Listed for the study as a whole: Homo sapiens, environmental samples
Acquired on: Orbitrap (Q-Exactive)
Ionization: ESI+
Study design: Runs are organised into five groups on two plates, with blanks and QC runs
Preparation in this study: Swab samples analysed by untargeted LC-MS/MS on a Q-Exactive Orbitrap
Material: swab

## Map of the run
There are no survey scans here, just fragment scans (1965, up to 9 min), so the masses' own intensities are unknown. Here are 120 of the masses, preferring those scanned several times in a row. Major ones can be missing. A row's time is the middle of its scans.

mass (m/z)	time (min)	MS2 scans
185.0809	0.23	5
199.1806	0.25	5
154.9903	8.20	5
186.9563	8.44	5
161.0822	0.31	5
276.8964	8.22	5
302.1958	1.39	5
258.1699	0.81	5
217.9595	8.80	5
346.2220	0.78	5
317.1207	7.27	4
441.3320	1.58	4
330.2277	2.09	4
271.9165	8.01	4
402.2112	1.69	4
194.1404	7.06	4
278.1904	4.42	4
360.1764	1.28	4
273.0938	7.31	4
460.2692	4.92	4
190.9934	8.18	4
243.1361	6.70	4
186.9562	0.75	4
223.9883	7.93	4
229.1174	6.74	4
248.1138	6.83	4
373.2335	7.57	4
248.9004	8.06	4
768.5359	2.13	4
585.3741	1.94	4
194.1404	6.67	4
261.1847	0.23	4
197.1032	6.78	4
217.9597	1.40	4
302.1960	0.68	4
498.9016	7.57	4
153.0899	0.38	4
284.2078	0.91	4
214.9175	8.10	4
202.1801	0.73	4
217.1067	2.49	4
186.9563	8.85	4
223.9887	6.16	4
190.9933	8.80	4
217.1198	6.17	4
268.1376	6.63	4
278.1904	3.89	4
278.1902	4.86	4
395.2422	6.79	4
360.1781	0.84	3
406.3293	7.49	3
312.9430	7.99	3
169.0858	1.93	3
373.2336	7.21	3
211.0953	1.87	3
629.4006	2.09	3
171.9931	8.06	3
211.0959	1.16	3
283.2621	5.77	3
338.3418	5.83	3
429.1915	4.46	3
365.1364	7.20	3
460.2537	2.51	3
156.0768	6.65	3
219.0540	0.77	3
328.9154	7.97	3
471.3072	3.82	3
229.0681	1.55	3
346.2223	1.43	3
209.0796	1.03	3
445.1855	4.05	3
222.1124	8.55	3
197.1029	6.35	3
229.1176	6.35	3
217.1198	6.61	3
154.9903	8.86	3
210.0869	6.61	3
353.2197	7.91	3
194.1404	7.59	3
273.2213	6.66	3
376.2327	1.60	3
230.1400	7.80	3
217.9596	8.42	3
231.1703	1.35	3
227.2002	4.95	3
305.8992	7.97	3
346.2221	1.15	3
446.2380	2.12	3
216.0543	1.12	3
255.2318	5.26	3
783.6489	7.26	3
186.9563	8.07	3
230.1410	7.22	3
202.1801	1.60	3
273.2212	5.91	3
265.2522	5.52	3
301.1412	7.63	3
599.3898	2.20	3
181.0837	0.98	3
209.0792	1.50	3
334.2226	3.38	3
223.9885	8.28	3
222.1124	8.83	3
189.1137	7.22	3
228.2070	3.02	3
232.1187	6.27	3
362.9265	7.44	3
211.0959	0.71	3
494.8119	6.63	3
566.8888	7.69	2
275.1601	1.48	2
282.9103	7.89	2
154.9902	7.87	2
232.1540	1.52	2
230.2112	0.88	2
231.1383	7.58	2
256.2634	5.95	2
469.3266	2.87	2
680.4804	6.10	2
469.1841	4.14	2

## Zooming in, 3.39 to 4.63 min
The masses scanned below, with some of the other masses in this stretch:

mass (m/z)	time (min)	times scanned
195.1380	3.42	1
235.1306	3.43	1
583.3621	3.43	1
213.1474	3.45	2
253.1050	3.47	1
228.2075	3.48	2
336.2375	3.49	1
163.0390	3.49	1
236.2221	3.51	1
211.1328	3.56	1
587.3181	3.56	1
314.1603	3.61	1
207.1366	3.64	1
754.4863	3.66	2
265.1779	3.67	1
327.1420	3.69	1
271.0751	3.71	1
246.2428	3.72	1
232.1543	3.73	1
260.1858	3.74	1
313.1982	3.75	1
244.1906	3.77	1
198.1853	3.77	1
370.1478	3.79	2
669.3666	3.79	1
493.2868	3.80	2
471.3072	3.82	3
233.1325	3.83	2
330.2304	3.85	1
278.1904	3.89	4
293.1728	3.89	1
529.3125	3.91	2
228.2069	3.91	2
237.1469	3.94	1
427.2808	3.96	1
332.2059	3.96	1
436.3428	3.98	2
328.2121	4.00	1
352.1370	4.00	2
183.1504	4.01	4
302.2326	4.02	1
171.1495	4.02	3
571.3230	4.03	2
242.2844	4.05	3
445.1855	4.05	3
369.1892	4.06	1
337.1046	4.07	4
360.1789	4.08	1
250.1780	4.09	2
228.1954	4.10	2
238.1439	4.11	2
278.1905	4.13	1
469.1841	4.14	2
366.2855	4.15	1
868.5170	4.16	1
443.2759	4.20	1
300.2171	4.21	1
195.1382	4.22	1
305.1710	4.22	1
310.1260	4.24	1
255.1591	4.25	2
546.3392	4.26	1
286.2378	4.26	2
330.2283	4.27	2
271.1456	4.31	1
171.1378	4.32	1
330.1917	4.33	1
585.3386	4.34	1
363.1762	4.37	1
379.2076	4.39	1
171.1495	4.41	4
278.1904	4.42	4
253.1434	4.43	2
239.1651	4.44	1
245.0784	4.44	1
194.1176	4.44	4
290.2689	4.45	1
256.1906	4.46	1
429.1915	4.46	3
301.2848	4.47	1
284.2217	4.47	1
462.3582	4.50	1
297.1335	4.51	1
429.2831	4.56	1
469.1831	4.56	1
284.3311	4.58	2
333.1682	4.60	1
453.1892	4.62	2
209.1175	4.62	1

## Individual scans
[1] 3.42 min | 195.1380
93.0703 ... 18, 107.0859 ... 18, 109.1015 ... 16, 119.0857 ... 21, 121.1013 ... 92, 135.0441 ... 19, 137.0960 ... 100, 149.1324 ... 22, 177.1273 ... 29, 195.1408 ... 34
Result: Composition C12H19O2+; not identified further. A better scan would help confirm this.
Assigned peaks: 93.0703 C7H9+; 107.0859 C8H11+; 109.1015 C8H13+; 119.0857 C9H11+; 121.1013 C9H13+; 137.0960 C9H13O+; 149.1324 C11H17+; 177.1273 C12H17O+; 195.1408 C12H19O2+ precursor

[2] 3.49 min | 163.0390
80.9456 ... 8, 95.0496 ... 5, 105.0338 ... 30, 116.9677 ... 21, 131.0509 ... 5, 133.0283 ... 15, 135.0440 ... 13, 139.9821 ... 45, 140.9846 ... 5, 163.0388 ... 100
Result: Ion formula probably C9H7O3+.

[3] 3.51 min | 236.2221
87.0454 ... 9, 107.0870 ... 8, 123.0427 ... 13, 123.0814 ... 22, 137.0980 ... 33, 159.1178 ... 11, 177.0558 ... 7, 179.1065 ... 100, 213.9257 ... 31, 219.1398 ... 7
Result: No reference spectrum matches. No confident formula.

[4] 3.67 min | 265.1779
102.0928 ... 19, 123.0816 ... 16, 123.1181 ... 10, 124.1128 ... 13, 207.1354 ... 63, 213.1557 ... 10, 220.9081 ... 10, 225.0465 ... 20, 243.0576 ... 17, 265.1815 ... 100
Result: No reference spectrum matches. No confident formula.

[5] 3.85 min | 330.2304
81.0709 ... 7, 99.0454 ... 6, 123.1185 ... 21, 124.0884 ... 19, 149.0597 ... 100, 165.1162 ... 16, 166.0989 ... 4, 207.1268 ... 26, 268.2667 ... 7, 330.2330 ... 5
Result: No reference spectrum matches. Formula candidates: C16H33N3O2P+, score 0.49. Low-mass fragments fit 81.0709 C6H9+.

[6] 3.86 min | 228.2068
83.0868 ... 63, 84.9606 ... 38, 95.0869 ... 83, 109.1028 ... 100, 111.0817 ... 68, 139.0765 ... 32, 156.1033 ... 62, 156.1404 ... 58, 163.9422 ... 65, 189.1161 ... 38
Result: Ion formula probably C12H26N3O+. The call may need more than this one scan.

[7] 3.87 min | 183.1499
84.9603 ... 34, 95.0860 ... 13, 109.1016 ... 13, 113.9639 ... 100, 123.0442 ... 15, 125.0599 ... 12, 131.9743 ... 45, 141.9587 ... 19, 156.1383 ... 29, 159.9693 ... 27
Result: Ion formula probably C10H19N2O+. The call may need more than this one scan. Some main peaks are unassigned, so the spectrum may be mixed.

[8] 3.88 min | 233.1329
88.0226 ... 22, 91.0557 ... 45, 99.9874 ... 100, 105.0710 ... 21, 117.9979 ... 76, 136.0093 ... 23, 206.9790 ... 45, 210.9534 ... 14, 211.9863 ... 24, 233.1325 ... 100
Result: Composition C18H17+; not identified further. A better scan would help confirm this. Some main peaks are unassigned, so the spectrum may be mixed.

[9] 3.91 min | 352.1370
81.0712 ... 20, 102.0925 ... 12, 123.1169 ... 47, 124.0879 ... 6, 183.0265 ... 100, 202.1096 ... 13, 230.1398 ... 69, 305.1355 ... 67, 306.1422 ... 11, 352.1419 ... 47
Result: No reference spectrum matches. No confident formula. Low-mass fragments fit 102.0925 C5H12NO+.

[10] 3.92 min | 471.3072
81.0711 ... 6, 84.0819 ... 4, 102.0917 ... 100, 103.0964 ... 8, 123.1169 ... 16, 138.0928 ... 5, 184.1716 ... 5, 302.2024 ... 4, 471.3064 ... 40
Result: Ion C24H43N2O7+, likely [M+H]+ of C24H42N2O7; structure open.
Assigned peaks: 81.0711 C6H9+; 84.0819 C5H10N+; 102.0917 C5H12NO+; 138.0928 C8H12NO+; 471.3064 C24H43N2O7+ precursor

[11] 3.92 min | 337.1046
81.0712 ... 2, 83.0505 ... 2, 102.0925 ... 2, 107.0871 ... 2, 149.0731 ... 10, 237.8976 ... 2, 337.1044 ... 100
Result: Composition C18H18NaO5+; not identified further. Another ion of the same compound would help confirm this.

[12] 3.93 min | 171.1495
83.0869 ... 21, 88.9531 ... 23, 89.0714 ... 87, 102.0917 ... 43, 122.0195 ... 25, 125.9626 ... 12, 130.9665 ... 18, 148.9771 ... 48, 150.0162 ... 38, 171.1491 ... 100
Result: Ion C9H19N2O+, likely [M+H]+ of C9H18N2O; structure open.

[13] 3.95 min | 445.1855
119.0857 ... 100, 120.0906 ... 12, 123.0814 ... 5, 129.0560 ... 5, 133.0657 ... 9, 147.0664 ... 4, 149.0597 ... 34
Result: Ion C24H29O8+, likely [M+H]+ of C24H28O8; structure open.
Assigned peaks: 119.0857 C9H11+; 123.0814 C8H11O+; 129.0560 C6H9O3+; 133.0657 C9H9O+; 147.0664 C6H11O4+; 149.0597 C9H9O2+

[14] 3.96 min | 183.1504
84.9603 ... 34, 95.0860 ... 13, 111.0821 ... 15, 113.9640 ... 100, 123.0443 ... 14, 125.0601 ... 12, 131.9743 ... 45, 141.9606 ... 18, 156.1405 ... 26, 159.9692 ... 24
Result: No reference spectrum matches. No confident formula. Neutral losses: HCN to 156.1405. Low-mass fragments fit 95.0860 C7H11+.

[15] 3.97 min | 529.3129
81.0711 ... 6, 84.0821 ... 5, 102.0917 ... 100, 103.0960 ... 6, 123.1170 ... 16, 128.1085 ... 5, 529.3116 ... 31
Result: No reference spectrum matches. No confident formula. Low-mass fragments fit 102.0917 C5H12NO+.

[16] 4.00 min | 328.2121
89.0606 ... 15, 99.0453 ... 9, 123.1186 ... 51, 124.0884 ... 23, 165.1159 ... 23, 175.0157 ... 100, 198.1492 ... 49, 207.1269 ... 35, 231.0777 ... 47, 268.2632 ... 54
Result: Ion formula probably C17H30NO5+. Another ion of the same compound would help confirm this. Some main peaks are unassigned, so the spectrum may be mixed.

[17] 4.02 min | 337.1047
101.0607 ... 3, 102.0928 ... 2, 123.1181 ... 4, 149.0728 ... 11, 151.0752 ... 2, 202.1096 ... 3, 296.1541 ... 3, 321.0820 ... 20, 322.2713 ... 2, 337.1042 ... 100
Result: Composition C18H18NaO5+; not identified further. Another ion of the same compound would help confirm this.

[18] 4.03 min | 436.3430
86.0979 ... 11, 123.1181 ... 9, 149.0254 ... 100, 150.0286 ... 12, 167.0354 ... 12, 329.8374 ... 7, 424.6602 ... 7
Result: Composition C26H46NO4+; not identified further. A better scan would help confirm this.

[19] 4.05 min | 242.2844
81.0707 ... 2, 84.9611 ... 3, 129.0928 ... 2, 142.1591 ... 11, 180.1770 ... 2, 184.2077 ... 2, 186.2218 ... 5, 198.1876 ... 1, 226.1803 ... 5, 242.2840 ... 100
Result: Composition C16H36N+; not identified further. A better scan would help confirm this.

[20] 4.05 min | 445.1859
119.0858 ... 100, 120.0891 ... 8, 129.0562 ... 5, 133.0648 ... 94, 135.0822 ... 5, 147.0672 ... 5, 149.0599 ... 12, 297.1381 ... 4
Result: Ion C24H29O8+, likely [M+H]+ of C24H28O8; structure open.
Assigned peaks: 119.0858 C9H11+; 133.0648 C9H9O+; 149.0599 C9H9O2+

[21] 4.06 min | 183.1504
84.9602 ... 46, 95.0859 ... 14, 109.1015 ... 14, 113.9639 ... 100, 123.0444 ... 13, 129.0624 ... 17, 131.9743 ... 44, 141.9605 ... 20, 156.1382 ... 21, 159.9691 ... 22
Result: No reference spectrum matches. No confident formula. Low-mass fragments fit 109.1015 C8H13+, 95.0859 C7H11+.

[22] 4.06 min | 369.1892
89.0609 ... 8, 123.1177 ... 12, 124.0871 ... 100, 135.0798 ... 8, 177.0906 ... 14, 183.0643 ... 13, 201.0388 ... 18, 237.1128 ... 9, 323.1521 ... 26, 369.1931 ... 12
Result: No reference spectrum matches. Formula candidates: C13H30N4O6P+, score 0.08. Low-mass fragments fit 124.0871 C6H10N3+.

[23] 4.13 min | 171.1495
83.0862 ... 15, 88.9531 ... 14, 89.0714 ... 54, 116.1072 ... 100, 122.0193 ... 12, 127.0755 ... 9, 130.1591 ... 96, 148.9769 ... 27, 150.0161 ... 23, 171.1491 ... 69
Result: Ion formula probably C9H19N2O+.

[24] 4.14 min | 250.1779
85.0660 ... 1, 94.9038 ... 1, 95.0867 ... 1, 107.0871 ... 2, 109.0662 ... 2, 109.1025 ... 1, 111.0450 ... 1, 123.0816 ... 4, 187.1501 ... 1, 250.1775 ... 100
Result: Tentatively 13-aminotridec-8-enoic acid, NCCCCC=CCCCCCCC(=O)O or a related isomer (C13H25NO2, [M+Na]+). Class: Fatty Acyls. Another ion of the same compound would help confirm this.
Assigned peaks: 85.0660 C5H9O+; 95.0867 C7H11+; 109.0662 C7H9O+; 109.1025 C8H13+; 111.0450 C6H7O2+; 123.0816 C8H11O+; 250.1775 C13H25NNaO2+ precursor

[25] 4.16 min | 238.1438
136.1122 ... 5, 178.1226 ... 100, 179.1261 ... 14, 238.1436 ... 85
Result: Ion C13H20NO3+, likely [M+H]+ of C13H19NO3; structure open.
Assigned peaks: 136.1122 C9H14N+; 178.1226 C11H16NO+; 238.1436 C13H20NO3+ precursor

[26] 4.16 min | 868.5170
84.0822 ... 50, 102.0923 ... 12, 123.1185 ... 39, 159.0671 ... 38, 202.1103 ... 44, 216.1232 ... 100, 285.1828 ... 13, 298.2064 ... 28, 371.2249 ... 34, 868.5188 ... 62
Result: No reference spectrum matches. No confident formula. Low-mass fragments fit 159.0671 C8H7N4+, 102.0923 C5H12NO+.

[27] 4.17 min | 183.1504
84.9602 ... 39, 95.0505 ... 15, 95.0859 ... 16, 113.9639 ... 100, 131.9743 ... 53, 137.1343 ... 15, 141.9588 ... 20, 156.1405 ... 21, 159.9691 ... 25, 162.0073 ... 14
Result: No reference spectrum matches. No confident formula. Neutral losses: HCN to 156.1405. Low-mass fragments fit 95.0859 C7H11+.

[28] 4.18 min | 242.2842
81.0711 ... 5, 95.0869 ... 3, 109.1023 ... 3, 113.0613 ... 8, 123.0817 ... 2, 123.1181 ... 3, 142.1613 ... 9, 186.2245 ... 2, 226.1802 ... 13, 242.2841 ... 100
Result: Composition C16H36N+; not identified further.

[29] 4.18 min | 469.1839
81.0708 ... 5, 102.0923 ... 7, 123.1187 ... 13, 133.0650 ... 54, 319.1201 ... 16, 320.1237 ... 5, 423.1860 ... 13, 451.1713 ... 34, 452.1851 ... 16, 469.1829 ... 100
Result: Composition C24H30NaO8+; not identified further. Another ion of the same compound would help confirm this.

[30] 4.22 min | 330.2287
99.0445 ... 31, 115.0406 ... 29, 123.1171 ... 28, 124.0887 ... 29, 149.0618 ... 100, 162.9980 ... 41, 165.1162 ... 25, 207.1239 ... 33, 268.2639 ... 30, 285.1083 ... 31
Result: Ion formula probably C17H32NO5+. A better scan would help confirm this. Some main peaks are unassigned, so the spectrum may be mixed.

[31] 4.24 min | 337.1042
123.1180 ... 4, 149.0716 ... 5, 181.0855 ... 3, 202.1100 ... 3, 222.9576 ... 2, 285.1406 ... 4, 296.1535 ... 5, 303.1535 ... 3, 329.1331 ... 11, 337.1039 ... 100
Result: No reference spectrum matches. No confident formula.

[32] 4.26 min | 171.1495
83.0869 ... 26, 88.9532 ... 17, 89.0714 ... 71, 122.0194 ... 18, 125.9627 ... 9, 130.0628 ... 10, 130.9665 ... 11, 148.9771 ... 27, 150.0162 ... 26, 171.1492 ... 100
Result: Ion C9H19N2O+, likely [M+H]+ of C9H18N2O; structure open.

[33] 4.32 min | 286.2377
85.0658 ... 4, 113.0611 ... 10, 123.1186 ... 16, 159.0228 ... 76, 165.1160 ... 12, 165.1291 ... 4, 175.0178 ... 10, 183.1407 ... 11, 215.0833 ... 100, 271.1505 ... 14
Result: Ion formula probably C16H32NO3+. Some main peaks are unassigned, so the spectrum may be mixed.

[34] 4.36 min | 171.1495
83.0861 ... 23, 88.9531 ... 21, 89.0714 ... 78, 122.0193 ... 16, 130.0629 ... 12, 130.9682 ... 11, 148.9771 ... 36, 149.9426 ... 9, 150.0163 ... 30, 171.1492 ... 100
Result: Ion C9H19N2O+, likely [M+H]+ of C9H18N2O; structure open.

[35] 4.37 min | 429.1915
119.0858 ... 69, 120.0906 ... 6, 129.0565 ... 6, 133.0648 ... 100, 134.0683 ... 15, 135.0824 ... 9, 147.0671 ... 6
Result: Ion formula probably C24H29O7+. A better scan would help confirm this.
Assigned peaks: 119.0858 C9H11+; 133.0648 C9H9O+

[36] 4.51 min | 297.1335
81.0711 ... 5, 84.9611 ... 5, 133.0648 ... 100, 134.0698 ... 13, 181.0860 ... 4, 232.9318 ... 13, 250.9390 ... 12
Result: Ion C15H21O6+, likely [M+H]+ of C15H20O6; structure open.
Assigned peaks: 81.0711 C6H9+; 133.0648 C9H9O+; 181.0860 C10H13O3+

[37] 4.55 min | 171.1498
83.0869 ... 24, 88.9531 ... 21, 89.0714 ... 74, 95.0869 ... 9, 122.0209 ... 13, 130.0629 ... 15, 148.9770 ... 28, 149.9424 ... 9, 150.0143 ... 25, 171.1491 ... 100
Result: Ion formula probably C9H19N2O+. A better scan would help confirm this.

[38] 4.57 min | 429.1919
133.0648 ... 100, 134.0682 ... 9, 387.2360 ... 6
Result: Ion formula probably C24H29O7+.
Assigned peaks: 133.0648 C9H9O+

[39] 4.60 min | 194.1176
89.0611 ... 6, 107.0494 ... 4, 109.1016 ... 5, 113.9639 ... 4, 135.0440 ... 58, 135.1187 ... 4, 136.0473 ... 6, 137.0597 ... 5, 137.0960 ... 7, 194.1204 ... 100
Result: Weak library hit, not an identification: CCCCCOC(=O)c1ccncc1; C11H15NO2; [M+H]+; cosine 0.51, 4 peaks. Formula candidates: C11H16NO2+, score 0.54. The first would be C11H15NO2 as [M+H]+. If C11H16NO2+: fragment formulas: 137.0960 C9H13O+, 137.0597 C8H9O2+, 135.0440 C8H7O2+, 109.1016 C8H13+, 107.0494 C7H7O+. Neutral losses: C3H9N to 135.0440.

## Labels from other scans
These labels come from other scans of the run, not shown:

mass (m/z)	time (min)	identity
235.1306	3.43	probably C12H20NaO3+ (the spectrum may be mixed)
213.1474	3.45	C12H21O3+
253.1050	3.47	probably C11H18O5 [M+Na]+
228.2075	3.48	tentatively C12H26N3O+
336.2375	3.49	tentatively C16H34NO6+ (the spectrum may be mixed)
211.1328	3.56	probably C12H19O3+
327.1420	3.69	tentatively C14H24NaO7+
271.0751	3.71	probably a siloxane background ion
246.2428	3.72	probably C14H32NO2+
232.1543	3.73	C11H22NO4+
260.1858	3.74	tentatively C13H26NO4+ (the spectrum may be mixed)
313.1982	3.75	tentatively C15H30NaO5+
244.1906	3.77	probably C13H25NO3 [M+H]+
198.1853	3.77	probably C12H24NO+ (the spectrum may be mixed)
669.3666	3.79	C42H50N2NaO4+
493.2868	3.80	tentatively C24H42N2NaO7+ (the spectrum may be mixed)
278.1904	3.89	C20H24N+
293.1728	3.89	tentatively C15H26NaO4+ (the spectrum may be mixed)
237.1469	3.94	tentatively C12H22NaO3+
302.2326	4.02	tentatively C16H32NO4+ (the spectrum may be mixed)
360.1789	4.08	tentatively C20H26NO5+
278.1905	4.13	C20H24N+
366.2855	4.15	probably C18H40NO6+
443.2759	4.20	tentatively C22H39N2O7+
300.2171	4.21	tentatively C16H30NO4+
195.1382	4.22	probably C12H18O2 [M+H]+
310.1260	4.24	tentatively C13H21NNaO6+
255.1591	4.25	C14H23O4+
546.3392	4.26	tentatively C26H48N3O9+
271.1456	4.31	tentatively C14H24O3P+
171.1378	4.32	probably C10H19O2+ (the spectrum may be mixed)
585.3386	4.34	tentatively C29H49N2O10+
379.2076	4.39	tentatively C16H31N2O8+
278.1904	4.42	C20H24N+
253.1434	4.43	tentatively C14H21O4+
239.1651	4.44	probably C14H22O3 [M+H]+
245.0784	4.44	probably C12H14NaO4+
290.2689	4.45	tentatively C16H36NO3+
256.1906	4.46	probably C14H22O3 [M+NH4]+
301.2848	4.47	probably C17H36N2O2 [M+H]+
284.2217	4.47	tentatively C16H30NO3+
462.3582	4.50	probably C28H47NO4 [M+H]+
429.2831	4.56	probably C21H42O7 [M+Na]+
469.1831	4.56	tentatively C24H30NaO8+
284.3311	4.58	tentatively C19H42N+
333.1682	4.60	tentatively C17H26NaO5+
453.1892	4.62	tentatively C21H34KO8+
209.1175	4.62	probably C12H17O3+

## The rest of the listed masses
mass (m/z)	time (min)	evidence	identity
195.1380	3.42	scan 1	probably C12H19O2+
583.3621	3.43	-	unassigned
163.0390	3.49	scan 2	tentatively C9H7O3+
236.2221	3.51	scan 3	unassigned
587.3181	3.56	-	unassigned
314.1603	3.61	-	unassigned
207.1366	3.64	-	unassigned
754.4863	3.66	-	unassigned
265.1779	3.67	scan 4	unassigned
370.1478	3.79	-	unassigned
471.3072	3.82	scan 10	probably C24H42N2O7 [M+H]+
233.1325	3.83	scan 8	probably C18H17+ (the spectrum may be mixed)
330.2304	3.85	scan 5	unassigned
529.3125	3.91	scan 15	unassigned
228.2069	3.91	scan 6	tentatively C12H26N3O+
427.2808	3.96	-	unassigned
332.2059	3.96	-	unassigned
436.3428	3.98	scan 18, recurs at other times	probably C26H46NO4+ (perhaps background, or a peak's tail)
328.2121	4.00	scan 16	tentatively C17H30NO5+ (the spectrum may be mixed)
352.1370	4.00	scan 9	unassigned
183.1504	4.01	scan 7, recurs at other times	tentatively C10H19N2O+ (the spectrum may be mixed) (perhaps background, or a peak's tail)
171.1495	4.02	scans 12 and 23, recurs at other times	probably C9H18N2O [M+H]+ (perhaps background, or a peak's tail)
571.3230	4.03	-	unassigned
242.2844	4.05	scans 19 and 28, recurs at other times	probably C16H36N+ (perhaps background, or a peak's tail)
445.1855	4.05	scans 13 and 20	probably C24H28O8 [M+H]+
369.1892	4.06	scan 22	unassigned
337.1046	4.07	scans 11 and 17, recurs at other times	probably C18H18NaO5+ (perhaps background, or a peak's tail)
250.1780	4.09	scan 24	tentatively 13-aminotridec-8-enoic acid or an isomer, C13H25NO2 [M+Na]+
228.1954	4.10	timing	probably [M+H]+ of the molecule that gives 250.1780 (tentatively 13-aminotridec-8-enoic acid or an isomer)
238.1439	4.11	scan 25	probably C13H19NO3 [M+H]+
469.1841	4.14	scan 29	probably C24H30NaO8+
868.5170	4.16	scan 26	unassigned
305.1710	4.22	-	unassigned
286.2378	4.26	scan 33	tentatively C16H32NO3+ (the spectrum may be mixed)
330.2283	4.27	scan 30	tentatively C17H32NO5+ (the spectrum may be mixed)
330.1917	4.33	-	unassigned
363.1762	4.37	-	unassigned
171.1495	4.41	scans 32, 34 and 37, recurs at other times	probably C9H18N2O [M+H]+ (perhaps background, or a peak's tail)
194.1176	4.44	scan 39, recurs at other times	unassigned (perhaps background, or a peak's tail)
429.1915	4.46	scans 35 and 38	tentatively C24H29O7+
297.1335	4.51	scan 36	probably C15H20O6 [M+H]+

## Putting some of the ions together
- At 4.09 min, 2 masses probably come from one molecule, tentatively 13-aminotridec-8-enoic acid or an isomer (C13H25NO2): 250.1780 [M+Na]+ and 228.1954 [M+H]+.